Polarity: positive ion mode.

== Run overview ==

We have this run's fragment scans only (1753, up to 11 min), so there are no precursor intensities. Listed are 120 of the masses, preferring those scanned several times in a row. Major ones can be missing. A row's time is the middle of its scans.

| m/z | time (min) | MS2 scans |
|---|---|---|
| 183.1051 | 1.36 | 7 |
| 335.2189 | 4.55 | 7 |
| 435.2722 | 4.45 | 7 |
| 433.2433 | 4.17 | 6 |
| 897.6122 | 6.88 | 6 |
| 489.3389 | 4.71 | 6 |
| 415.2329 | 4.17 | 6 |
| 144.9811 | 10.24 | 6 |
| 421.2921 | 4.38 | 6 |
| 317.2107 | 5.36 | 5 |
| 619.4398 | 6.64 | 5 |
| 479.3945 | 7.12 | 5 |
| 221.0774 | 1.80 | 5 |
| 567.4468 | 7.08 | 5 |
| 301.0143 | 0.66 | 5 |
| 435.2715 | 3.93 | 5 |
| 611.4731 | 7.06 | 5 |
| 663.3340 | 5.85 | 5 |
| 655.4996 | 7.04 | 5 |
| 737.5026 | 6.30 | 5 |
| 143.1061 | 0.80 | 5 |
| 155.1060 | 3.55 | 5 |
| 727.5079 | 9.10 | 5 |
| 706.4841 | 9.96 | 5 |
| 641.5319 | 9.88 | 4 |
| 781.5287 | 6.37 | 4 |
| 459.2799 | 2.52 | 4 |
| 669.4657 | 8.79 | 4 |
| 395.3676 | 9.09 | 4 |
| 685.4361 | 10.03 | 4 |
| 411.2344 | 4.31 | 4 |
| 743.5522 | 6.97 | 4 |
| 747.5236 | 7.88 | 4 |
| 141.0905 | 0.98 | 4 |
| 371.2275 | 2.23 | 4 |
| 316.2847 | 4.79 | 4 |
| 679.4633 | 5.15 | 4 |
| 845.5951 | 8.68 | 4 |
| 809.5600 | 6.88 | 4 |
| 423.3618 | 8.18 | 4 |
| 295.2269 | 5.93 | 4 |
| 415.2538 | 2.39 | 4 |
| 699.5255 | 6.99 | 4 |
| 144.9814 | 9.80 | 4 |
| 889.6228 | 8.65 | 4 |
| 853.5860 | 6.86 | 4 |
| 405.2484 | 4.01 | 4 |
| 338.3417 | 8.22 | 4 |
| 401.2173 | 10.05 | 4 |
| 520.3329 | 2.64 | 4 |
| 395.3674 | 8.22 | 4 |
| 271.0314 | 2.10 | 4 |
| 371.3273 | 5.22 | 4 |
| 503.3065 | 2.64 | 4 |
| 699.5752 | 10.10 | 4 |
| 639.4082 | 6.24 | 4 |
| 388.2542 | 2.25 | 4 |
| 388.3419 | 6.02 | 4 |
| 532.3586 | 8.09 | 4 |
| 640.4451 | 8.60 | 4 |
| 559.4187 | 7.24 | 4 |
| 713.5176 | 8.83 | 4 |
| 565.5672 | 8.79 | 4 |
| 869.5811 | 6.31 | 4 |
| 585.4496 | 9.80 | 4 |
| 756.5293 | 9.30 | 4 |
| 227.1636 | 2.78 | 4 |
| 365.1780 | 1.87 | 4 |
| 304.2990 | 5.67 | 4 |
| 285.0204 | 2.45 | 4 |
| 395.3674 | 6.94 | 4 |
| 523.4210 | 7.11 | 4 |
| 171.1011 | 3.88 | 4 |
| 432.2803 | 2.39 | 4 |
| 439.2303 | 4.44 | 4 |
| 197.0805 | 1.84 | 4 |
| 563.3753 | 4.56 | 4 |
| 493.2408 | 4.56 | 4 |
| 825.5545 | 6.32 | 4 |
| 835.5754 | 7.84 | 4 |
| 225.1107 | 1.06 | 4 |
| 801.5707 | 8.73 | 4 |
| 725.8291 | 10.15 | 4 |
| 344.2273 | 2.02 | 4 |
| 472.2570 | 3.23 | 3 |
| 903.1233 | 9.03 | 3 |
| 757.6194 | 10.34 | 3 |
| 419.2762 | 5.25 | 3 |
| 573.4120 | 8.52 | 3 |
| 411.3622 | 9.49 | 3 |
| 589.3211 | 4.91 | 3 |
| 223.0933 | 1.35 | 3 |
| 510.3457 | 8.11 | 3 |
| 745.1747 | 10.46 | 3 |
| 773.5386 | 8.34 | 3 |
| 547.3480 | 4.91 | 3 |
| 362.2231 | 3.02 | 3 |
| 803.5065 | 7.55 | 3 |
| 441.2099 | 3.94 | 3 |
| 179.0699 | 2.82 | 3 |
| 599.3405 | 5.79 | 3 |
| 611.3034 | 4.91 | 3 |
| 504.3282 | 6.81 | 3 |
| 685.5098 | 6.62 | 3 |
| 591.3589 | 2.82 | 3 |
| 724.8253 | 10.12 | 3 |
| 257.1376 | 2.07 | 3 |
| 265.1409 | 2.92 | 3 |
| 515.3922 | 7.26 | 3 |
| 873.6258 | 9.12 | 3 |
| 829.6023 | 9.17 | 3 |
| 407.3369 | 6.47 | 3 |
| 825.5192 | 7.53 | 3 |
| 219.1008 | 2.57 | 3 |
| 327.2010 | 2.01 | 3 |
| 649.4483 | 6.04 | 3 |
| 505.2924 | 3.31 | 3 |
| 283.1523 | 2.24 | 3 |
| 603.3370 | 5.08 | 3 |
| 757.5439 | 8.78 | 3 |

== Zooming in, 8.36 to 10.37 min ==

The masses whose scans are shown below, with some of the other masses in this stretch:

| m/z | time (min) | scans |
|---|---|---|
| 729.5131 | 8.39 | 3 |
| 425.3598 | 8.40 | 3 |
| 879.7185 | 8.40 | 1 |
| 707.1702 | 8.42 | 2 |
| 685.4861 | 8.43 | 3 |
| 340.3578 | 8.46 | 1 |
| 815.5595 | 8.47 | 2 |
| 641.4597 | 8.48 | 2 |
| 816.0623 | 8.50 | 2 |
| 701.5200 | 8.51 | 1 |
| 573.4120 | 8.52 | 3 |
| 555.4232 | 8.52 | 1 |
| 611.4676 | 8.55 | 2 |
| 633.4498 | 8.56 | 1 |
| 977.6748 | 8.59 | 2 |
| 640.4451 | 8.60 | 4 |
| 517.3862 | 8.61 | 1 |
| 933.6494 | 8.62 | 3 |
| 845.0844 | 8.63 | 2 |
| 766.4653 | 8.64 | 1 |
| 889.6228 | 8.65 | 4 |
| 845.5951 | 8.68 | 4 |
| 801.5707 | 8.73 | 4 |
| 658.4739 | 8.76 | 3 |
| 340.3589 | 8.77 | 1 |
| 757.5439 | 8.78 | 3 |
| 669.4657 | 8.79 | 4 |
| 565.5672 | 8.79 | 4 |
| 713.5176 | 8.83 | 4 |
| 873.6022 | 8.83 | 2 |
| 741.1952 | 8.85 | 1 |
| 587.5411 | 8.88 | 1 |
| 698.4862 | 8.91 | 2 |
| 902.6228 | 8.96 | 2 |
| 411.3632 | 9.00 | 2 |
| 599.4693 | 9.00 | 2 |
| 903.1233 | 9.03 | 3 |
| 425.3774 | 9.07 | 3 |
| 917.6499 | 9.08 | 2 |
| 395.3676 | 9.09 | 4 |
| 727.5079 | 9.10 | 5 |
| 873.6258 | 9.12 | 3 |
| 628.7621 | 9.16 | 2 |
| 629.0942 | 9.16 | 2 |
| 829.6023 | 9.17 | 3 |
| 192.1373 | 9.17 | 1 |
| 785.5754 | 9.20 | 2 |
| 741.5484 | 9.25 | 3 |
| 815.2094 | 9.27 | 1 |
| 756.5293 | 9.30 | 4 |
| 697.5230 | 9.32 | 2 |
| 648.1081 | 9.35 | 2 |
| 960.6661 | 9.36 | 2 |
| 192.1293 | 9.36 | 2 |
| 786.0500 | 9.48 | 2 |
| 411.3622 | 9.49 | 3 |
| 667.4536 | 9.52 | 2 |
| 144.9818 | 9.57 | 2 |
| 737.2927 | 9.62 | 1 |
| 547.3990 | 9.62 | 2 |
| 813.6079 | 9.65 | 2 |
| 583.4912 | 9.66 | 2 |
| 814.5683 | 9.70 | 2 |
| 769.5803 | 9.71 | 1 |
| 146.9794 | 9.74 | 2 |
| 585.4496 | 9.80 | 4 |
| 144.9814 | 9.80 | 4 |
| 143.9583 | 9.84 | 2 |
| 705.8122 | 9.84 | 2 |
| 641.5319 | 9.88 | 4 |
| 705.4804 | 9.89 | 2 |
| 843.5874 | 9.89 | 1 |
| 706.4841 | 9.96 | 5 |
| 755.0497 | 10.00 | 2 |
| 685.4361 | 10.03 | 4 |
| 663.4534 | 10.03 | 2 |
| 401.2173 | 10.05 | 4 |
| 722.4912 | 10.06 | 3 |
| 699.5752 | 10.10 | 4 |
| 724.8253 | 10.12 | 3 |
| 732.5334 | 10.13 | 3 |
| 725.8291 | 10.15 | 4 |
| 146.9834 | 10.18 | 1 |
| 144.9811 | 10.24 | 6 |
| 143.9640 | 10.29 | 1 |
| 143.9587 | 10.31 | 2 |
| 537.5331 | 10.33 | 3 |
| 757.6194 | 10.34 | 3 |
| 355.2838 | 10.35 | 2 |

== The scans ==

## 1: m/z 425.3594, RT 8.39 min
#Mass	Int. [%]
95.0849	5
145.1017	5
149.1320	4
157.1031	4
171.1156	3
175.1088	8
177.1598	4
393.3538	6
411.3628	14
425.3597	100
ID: The ion is C24H50NaO4+. This ion alone may not settle the call.

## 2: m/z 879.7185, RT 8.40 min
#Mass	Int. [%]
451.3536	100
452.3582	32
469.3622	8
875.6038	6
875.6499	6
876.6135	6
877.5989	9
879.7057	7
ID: Ion formula probably C58H96NaO4+. This scan alone may not settle the call.
Annotated peaks:
- 451.3536 = C29H48NaO2+
- 469.3622 = C29H50NaO3+

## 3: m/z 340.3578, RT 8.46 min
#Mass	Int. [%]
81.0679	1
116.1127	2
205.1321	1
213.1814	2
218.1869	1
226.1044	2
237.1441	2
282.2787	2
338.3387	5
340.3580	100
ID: The ion is C22H46NO+. This scan alone may not settle the call.

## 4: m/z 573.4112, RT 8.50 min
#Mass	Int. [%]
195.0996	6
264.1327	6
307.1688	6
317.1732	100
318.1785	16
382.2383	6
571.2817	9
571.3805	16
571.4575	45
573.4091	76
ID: Ion formula probably C33H58NaO6+. This scan alone may not settle the call.

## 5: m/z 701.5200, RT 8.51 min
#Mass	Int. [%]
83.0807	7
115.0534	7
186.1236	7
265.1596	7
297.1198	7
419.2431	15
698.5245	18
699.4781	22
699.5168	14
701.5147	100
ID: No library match. No formula scored well. Fragments with one fitting formula: 115.0534 C9H7+.

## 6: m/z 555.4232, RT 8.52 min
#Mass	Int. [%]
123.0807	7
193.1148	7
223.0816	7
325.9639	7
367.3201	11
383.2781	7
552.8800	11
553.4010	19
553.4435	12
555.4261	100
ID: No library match. No formula scored well. Fragments with one fitting formula: 123.0807 C8H11O+.

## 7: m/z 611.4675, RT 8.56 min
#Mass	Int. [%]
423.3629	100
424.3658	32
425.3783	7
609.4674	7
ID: Ion formula probably C39H63O5+.
Annotated peaks:
- 423.3629 = C30H47O+ (C9H16O4 lost)
- 425.3783 = C30H49O+ (C9H14O4 lost)

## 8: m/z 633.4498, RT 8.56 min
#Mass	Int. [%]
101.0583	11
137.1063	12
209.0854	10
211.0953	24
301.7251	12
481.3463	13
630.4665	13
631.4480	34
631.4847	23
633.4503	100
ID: Ion formula probably C39H62NaO5+. This ion alone may not settle the call.

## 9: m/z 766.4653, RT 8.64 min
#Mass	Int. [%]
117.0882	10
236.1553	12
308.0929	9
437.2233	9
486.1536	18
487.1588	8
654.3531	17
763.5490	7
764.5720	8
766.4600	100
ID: Ion formula probably C44H60N7O5+.
Annotated peaks:
- 236.1553 = C18H20+•
- 308.0929 = C19H10N5+
- 766.4600 = C44H60N7O5+ (precursor)

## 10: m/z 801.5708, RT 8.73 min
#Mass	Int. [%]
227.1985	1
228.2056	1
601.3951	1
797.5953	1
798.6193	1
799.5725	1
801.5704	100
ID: Ion formula probably C42H82NaO12+. This scan alone may not settle the call.

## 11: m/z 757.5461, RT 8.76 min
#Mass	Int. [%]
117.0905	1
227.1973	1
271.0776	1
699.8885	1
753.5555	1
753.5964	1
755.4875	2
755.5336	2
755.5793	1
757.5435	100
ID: Ion formula probably C40H78NaO11+. This ion alone may not settle the call.

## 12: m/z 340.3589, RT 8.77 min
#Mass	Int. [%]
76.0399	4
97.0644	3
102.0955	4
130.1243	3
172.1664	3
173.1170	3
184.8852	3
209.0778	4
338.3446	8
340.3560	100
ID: Ion formula probably C22H46NO+. This scan alone may not settle the call.

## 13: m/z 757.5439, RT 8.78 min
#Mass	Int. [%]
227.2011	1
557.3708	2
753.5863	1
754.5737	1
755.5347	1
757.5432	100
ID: Ion formula probably C40H78NaO11+. This ion alone may not settle the call.

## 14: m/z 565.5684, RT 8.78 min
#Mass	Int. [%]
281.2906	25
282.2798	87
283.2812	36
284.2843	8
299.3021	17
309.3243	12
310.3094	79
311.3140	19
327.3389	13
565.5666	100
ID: The ion is C36H73N2O2+. This scan alone may not settle the call.

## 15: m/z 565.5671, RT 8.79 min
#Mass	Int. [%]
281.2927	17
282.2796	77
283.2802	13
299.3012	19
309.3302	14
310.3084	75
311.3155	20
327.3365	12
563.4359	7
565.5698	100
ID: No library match. Candidate ion formulas, none certain: C36H73N2O2+, score 0.29.

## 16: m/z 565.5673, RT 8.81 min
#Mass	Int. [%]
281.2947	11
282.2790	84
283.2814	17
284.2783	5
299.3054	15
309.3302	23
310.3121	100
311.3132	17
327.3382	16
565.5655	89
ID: The ion is C36H73N2O2+. This scan alone may not settle the call.

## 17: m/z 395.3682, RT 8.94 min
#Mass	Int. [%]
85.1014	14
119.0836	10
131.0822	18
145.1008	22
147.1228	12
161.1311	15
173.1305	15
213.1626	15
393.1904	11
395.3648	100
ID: Ion formula probably C29H47+. This scan alone may not settle the call.

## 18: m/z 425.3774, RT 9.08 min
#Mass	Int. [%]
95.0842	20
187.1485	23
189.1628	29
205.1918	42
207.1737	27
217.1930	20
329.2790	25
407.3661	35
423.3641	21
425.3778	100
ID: The ion is C30H49O+.

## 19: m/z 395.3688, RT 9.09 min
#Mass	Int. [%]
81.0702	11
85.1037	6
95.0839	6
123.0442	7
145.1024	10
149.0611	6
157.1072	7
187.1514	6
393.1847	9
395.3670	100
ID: Ion formula probably C29H47+. This scan alone may not settle the call.

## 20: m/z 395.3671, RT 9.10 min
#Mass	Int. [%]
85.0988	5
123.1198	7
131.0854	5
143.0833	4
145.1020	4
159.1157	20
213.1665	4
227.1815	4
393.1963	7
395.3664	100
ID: The ion is C29H47+. This scan alone may not settle the call.

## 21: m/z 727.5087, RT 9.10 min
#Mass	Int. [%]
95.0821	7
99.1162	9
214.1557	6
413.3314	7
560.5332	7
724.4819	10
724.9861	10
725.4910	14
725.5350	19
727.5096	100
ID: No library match. No formula scored well. Fragments with one fitting formula: 99.1162 C7H15+.

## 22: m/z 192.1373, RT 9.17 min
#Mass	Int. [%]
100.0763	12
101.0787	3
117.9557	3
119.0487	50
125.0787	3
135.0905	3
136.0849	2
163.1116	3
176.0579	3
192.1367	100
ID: C12H18NO+; most likely C12H17NO as [M+H]+. No structure assigned. This scan alone may not settle the call.
Ranked candidates for C12H17NO [M+H]+:
- 20% DEET, CCN(CC)C(=O)c1cccc(C)c1
- 80% other
Annotated peaks:
- 100.0763 = C5H10NO+ (C7H8 lost)
- 119.0487 = C8H7O+ (C4H11N lost)
- 163.1116 = C11H15O+ (CH3N lost)
- 192.1367 = C12H18NO+ (precursor)

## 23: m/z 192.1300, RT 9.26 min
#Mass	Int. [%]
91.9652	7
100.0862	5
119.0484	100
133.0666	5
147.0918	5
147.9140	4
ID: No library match. No formula scored well.

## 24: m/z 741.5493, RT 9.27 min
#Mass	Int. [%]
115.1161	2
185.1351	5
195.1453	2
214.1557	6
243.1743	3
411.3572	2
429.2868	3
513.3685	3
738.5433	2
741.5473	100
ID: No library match. No formula scored well.

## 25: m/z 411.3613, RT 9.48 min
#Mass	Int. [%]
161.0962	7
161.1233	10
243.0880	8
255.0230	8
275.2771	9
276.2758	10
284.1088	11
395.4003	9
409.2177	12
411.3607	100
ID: Ion formula probably C29H47O+. This scan alone may not settle the call.

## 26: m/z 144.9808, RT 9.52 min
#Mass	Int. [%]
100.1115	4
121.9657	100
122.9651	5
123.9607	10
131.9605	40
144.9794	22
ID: Reads as inorganic or metal-containing ion.

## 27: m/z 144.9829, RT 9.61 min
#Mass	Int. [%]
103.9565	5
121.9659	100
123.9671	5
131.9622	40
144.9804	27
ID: Reads as inorganic or metal-containing ion.

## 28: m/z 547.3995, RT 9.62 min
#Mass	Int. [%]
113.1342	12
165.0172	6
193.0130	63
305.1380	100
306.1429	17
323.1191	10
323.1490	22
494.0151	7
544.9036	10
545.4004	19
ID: C33H55O6+; most likely C33H54O6 as [M+H]+. No structure assigned.
Ranked candidates for C33H54O6 [M+H]+:
- 27% Tris(2-ethylhexyl)trimellitate, CCCCC(CC)COC(=O)c1ccc(C(=O)OCC(CC)CCCC)c(C(=O)OCC(CC)CCCC)c1
- 19% trioctyl benzene-1,2,4-tricarboxylate, CCCCCCCCOC(=O)c1ccc(C(=O)OCCCCCCCC)c(C(=O)OCCCCCCCC)c1
- 5% tris(6-methylheptyl) benzene-1,2,4-tricarboxylate, CC(C)CCCCCOC(=O)c1ccc(C(=O)OCCCCCC(C)C)c(C(=O)OCCCCCC(C)C)c1
- 4% trioctan-2-yl benzene-1,2,4-tricarboxylate, CCCCCCC(C)OC(=O)c1ccc(C(=O)OC(C)CCCCCC)c(C(=O)OC(C)CCCCCC)c1
- 45% other
Annotated peaks:
- 165.0172 = C8H5O4+
- 193.0130 = C9H5O5+
- 305.1380 = C17H21O5+
- 323.1490 = C17H23O6+

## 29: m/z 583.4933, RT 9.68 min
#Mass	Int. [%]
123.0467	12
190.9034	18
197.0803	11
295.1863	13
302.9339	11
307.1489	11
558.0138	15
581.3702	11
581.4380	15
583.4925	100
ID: Ion formula probably C33H68NaO6+. This ion alone may not settle the call.

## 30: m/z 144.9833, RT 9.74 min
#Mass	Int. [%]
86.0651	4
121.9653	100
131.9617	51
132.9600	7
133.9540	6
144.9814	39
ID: Reads as inorganic or metal-containing ion.

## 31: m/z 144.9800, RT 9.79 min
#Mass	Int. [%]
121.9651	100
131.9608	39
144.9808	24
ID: Reads as inorganic or metal-containing ion.

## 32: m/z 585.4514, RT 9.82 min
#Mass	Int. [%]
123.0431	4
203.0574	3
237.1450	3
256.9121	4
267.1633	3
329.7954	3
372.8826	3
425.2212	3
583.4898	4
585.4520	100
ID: Ion formula probably C37H61O5+.

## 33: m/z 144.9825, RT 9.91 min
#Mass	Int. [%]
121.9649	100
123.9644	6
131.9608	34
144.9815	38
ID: Reads as inorganic or metal-containing ion.

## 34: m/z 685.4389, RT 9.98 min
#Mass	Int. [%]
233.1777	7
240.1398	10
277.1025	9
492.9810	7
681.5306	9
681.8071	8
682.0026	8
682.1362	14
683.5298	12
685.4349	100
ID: Ion formula probably C42H63NaO4P+. This ion alone may not settle the call.

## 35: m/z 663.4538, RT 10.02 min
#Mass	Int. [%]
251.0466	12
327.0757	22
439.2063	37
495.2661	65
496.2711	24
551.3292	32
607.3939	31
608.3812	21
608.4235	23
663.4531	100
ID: [M+H]+ of C42H63O4P; a weak lead is Tris(2,4-di-tert-butylphenyl)phosphate, CC(C)(C)c1ccc(OP(=O)(Oc2ccc(C(C)(C)C)cc2C(C)(C)C)Oc2ccc(C(C)(C)C)cc2C(C)(C)C)c(C(C)(C)C)c1 or something close to it.

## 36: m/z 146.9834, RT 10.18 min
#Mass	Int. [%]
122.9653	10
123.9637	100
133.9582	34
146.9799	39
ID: Reads as inorganic or metal-containing ion.

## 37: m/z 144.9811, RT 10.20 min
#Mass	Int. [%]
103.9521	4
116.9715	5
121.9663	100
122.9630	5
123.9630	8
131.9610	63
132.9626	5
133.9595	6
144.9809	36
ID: Reads as inorganic or metal-containing ion.

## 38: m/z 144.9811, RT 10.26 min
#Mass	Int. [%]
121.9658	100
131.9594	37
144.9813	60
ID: Reads as inorganic or metal-containing ion.

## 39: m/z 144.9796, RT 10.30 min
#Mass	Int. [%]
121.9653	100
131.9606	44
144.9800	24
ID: Reads as inorganic or metal-containing ion.

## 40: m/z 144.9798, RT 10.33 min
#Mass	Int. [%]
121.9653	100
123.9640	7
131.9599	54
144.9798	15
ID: Reads as inorganic or metal-containing ion.

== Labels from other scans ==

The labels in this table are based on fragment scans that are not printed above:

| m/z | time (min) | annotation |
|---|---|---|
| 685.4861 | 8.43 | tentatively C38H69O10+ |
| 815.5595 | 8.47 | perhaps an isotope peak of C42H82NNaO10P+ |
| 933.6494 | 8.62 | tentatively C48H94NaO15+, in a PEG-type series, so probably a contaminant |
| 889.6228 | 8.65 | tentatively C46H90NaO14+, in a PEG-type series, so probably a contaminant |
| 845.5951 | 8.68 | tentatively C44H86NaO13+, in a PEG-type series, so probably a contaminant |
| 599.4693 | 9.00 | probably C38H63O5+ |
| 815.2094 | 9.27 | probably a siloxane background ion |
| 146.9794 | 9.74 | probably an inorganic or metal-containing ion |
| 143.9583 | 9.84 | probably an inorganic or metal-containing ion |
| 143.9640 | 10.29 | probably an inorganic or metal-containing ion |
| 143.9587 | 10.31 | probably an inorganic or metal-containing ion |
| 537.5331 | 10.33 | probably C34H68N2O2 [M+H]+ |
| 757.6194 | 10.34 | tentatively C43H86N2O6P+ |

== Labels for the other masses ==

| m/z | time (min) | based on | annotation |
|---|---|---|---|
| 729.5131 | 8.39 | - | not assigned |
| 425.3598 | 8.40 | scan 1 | probably C24H50NaO4+ |
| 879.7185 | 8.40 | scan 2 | tentatively C58H96NaO4+ |
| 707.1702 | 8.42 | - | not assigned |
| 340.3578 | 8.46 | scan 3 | probably C22H46NO+ |
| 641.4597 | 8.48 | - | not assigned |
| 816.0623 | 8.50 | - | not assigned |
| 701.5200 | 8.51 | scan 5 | not assigned |
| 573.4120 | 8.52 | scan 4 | tentatively C33H58NaO6+ |
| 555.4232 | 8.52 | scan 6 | not assigned |
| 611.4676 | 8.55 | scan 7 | tentatively C39H63O5+ |
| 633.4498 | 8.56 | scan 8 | tentatively C39H62NaO5+ |
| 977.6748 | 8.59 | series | probably an ethoxylated polymer, in a series with steps of C2H4O |
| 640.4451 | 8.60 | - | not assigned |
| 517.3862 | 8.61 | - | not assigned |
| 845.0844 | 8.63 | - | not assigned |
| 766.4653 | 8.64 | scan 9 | tentatively C44H60N7O5+ |
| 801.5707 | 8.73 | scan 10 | tentatively C42H82NaO12+, in a PEG-type series, so probably a contaminant |
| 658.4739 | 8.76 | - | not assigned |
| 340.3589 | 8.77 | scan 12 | tentatively C22H46NO+ |
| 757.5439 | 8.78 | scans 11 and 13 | tentatively C40H78NaO11+, in a PEG-type series, so probably a contaminant |
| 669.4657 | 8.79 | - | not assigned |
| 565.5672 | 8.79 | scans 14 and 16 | probably C36H73N2O2+ |
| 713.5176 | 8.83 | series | probably an ethoxylated polymer, in a series with steps of C2H4O |
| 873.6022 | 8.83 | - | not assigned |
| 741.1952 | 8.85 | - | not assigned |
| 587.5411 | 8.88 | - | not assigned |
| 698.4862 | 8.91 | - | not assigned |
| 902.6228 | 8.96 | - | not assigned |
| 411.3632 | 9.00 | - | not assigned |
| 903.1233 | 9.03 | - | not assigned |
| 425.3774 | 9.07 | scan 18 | probably C30H49O+ |
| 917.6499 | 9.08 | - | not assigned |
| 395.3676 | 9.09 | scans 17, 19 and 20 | tentatively C29H47+ |
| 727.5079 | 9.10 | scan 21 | not assigned |
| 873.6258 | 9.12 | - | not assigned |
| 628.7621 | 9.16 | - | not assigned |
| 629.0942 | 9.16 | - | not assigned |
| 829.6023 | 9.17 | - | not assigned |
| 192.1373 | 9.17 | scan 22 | probably C12H17NO [M+H]+ |
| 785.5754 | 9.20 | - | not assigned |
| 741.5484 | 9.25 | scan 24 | not assigned |
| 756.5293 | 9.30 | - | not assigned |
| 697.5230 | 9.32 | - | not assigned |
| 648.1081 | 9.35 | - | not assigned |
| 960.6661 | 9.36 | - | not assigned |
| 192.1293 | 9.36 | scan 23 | not assigned |
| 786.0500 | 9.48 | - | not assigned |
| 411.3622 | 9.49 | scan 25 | tentatively C29H47O+ |
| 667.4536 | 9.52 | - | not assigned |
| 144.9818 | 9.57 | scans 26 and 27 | probably an inorganic or metal-containing ion |
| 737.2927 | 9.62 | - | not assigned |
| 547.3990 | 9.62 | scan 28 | probably C33H54O6 [M+H]+ |
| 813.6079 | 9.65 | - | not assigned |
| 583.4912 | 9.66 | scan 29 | tentatively C33H68NaO6+ |
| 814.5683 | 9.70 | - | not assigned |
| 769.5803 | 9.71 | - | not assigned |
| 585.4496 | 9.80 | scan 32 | tentatively C37H61O5+ |
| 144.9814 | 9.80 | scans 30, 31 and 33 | probably an inorganic or metal-containing ion |
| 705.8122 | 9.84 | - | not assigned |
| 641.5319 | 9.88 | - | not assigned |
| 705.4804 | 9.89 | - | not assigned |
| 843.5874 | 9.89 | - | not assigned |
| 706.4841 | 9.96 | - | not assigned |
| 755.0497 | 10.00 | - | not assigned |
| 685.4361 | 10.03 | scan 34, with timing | probably [M+Na]+ of the molecule that gives 663.4534 (tentatively Tris(2,4-di-tert-butylphenyl)phosphate or an isomer), usually a lab contaminant |
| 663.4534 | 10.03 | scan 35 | tentatively Tris(2,4-di-tert-butylphenyl)phosphate or an isomer, C42H63O4P [M+H]+, usually a lab contaminant |
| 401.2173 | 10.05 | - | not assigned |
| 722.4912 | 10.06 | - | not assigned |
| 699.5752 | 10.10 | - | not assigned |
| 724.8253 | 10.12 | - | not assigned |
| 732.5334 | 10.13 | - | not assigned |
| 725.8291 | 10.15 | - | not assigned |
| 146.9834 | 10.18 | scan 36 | probably an inorganic or metal-containing ion |
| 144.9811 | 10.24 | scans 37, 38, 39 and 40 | probably an inorganic or metal-containing ion |
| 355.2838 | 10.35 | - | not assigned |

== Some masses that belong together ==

- At 10.03 min, 2 masses probably come from one molecule, tentatively Tris(2,4-di-tert-butylphenyl)phosphate or an isomer (C42H63O4P), usually a lab contaminant: 663.4534 [M+H]+ and 685.4361 [M+Na]+.